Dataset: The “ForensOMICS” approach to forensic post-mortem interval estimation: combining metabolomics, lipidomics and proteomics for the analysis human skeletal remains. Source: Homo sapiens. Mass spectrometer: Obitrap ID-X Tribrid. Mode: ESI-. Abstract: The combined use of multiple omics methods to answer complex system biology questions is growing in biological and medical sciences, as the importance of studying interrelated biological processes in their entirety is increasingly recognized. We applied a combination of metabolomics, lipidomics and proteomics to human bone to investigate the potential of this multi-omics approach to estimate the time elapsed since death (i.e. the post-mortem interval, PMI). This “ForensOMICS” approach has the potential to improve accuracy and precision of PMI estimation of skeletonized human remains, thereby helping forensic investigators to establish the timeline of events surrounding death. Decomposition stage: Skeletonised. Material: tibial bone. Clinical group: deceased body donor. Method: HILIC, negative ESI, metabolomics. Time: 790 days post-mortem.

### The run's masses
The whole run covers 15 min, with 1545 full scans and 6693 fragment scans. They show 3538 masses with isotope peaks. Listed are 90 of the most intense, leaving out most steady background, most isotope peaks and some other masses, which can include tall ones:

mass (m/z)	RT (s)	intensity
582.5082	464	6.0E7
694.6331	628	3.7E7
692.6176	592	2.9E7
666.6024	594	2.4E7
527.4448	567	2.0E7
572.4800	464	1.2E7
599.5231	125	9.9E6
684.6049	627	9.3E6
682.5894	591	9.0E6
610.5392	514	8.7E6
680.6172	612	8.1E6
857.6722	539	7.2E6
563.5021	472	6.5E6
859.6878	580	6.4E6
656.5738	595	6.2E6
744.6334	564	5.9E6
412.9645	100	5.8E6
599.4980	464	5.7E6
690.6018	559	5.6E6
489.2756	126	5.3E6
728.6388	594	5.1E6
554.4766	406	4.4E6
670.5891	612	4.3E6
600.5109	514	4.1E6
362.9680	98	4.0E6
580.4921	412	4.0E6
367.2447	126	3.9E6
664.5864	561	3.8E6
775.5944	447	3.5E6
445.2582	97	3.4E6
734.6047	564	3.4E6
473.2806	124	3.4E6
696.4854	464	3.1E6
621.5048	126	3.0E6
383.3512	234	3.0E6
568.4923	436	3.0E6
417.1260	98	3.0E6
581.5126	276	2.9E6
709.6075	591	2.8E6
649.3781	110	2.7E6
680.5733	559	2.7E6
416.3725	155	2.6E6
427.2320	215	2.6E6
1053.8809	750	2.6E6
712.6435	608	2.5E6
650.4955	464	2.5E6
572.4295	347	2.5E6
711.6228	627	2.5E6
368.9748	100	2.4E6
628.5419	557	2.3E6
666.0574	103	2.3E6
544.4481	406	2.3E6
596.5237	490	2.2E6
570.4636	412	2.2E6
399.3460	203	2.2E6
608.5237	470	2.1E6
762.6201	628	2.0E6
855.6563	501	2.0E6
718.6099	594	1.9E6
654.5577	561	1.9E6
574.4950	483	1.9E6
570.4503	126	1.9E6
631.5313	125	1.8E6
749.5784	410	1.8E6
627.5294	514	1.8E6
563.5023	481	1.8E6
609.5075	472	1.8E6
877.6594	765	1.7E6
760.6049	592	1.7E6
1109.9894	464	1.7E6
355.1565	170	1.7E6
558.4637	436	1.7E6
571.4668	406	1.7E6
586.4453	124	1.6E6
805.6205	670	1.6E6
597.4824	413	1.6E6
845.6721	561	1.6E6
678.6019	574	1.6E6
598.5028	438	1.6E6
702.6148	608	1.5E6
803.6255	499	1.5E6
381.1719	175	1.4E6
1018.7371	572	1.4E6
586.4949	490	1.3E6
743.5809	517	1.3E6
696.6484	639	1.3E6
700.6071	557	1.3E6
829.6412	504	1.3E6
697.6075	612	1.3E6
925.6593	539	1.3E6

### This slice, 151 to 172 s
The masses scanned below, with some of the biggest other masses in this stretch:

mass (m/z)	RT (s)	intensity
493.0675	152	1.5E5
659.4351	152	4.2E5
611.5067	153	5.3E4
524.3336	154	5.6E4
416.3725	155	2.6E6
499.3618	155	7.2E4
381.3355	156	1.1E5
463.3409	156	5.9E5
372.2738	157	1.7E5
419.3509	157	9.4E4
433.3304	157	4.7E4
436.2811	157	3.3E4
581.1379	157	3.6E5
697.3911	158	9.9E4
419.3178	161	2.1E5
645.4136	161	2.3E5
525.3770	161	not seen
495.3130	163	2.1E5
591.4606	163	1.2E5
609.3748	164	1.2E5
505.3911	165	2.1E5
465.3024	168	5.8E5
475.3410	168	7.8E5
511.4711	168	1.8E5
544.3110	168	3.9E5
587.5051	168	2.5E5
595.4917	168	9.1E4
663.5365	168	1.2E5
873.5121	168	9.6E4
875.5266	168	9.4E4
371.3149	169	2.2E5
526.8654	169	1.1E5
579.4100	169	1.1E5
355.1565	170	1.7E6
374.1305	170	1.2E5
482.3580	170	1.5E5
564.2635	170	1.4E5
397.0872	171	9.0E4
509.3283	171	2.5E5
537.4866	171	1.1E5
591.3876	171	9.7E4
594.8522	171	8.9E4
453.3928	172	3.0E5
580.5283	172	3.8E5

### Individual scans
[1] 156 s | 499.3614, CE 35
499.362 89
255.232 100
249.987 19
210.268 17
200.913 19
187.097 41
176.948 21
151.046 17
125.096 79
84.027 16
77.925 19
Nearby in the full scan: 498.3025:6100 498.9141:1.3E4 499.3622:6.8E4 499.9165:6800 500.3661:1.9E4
Ion formula probably C28H51O7-.
Fragment ions:
- 499.362 = precursor
- 255.232 = C16H31O2-
- 187.097 = C9H15O4-
- 125.096 = C8H13O-

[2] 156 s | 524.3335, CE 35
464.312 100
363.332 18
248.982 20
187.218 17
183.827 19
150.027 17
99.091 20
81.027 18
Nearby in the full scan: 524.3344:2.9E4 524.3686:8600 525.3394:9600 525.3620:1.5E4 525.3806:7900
Ion formula probably C25H51NO8P-. This scan alone may not settle the call.

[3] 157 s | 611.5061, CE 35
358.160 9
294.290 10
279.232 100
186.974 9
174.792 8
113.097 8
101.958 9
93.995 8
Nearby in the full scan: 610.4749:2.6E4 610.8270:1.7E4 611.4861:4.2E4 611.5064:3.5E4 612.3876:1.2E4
Ion C40H67O4-, likely [M-H]- of C40H68O4; structure open. Confidence 0.89. Likely class: Fatty Acyls. This scan alone may not settle the call. The spectrum may be mixed.
Fragment ions:
- 279.232 = C18H31O2-
- 113.097 = C7H13O-
Ranked candidates for C40H68O4 [M-H]-:
- CCCCCC=CCC=CCC=CC(CCCCCCCC(=O)O)OC(=O)CCCCCCCC=CCC=CCCCCC (26%)
- CCCCCC=CCC=CCCCCCCCC(=O)OCC=CCOC(=O)CCCCCCCC=CCC=CCCCCC (4%)
- CCC=CCC=CCC=CCC=CCCCCCCCCC(=O)OC(C=CCCCCCCCC)CCCCCCC(=O)O (3%)
- none of these (67%)

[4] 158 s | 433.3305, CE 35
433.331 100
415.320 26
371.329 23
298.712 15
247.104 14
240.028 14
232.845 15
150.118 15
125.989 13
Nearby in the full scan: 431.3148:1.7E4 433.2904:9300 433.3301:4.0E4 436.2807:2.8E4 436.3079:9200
Ion formula probably C27H45O4-.

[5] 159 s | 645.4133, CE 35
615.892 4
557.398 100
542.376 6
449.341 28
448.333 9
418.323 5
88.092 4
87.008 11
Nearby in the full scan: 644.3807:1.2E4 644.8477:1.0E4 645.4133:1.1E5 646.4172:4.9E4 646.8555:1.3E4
Candidate ion formulas, none certain: C41H57O6-, score 0.23.

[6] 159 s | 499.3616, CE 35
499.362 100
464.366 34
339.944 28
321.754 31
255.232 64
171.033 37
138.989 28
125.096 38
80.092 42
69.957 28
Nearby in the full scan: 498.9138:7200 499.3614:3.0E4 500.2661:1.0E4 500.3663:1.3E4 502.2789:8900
Ion formula C28H51O7-; adduct and structure open. This scan alone may not settle the call.

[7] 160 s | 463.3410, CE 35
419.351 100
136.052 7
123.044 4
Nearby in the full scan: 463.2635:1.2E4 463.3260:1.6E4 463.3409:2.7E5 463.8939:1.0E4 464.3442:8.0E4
Ion formula C28H47O5-; adduct and structure open. Confidence 0.98. Likely class: Prenol lipids.
Fragment ions:
- 419.351 = C27H47O3- (CO2 lost)
- 123.044 = C7H7O2-

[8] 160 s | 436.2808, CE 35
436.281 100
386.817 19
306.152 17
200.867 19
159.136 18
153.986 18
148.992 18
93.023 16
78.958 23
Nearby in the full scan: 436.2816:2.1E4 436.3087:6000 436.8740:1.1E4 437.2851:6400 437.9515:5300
Ion formula C21H43NO6P-; adduct and structure open. This scan alone may not settle the call.

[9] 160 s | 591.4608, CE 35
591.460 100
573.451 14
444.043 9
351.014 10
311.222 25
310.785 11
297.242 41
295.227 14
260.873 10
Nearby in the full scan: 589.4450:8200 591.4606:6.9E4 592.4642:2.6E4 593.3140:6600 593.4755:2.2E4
Ion formula probably C36H63O6-. Confidence 0.76.
Fragment ions:
- 591.460 = precursor
- 573.451 = C36H61O5- (H2O lost)
- 311.222 = C18H31O4-
- 297.242 = C18H33O3-
- 295.227 = C18H31O3-

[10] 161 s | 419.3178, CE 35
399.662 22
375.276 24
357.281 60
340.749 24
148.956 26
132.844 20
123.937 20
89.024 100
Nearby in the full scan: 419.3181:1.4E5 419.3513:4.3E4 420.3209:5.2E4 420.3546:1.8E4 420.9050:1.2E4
Candidate ion formulas, none certain: C26H43O4-, score 0.26.

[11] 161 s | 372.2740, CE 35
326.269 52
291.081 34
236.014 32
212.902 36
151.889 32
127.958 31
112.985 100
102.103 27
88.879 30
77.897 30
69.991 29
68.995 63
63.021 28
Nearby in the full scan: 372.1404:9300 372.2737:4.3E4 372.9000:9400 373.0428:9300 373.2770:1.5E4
Ion formula C20H38NO5-; adduct and structure open. This scan alone may not settle the call. Some main peaks are unassigned, so the spectrum may be mixed.

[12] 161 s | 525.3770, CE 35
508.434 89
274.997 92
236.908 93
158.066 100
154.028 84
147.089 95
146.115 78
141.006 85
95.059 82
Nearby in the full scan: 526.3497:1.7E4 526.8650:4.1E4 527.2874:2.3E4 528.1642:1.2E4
Ion formula probably C30H53O7-. This scan alone may not settle the call. Some main peaks are unassigned, so the spectrum may be mixed.

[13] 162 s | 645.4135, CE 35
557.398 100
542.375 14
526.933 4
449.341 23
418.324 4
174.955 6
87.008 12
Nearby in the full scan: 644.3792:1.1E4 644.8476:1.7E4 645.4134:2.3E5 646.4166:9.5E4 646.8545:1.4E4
Candidate ion formulas, none certain: C41H57O6-, score 0.24.

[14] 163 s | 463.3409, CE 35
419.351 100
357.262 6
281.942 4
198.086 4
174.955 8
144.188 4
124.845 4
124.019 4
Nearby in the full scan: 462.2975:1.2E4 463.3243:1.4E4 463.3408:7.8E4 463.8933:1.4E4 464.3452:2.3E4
Ion formula probably C28H47O5-. Confidence 0.66.
Fragment ions:
- 419.351 = C27H47O3- (CO2 lost)
- 357.262 = C20H37O5-

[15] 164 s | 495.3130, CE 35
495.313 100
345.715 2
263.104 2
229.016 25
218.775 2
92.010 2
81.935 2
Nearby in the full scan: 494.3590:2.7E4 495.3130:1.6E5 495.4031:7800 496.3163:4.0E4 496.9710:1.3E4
Ion formula C28H47O5S-; adduct and structure open. Confidence 0.91. Likely class: Prenol lipids. This scan alone may not settle the call.
Fragment ions:
- 495.313 = precursor
- 229.016 = C9H9O5S-

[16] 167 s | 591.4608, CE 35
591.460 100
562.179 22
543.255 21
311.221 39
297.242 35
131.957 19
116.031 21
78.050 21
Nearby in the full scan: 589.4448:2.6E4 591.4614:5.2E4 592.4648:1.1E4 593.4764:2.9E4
Ion formula probably C36H63O6-. This scan alone may not settle the call.

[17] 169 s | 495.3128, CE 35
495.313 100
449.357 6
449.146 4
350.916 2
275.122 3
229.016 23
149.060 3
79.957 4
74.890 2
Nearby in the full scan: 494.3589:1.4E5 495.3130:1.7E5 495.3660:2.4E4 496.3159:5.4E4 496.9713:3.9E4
Ion formula C28H47O5S-; adduct and structure open. Confidence 0.91. Likely class: Prenol lipids. This scan alone may not settle the call.
Fragment ions:
- 495.313 = precursor
- 229.016 = C9H9O5S-
- 149.060 = C9H9O2-

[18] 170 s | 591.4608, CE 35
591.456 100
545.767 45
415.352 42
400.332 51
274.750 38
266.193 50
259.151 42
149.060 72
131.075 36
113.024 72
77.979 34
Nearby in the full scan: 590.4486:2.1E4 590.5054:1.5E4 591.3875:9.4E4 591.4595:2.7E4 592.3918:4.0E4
Ion formula C36H63O6-; adduct and structure open. This scan alone may not settle the call. The spectrum may be mixed.

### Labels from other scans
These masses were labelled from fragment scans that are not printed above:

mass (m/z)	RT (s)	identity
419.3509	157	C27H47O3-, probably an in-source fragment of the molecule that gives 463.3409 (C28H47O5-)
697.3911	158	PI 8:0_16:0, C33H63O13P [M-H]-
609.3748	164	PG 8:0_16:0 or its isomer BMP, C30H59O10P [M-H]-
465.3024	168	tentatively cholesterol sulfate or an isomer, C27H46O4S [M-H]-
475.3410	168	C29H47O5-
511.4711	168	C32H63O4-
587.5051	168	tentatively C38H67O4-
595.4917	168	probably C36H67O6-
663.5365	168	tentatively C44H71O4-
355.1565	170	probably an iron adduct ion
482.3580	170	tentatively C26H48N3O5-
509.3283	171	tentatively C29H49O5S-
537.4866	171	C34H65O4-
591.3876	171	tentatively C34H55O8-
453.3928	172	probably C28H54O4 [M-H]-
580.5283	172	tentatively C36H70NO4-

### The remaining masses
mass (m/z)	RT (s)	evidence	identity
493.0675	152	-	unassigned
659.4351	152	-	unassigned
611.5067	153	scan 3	probably C40H68O4 [M-H]- (the spectrum may be mixed)
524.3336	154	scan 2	tentatively C25H51NO8P-
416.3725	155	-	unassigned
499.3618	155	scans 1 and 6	tentatively C28H51O7-
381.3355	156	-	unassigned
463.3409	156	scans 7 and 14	C28H47O5-
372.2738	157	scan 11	probably C20H38NO5- (the spectrum may be mixed)
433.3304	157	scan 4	tentatively C27H45O4-
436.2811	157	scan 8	probably C21H43NO6P-
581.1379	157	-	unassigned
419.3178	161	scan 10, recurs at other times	unassigned (perhaps background, or a peak's tail)
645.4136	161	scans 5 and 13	unassigned
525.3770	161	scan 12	tentatively C30H53O7- (the spectrum may be mixed) (not in the survey scan, so doubtful)
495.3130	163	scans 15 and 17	probably C28H47O5S-
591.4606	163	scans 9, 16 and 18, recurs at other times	tentatively C36H63O6- (perhaps background, or a peak's tail)
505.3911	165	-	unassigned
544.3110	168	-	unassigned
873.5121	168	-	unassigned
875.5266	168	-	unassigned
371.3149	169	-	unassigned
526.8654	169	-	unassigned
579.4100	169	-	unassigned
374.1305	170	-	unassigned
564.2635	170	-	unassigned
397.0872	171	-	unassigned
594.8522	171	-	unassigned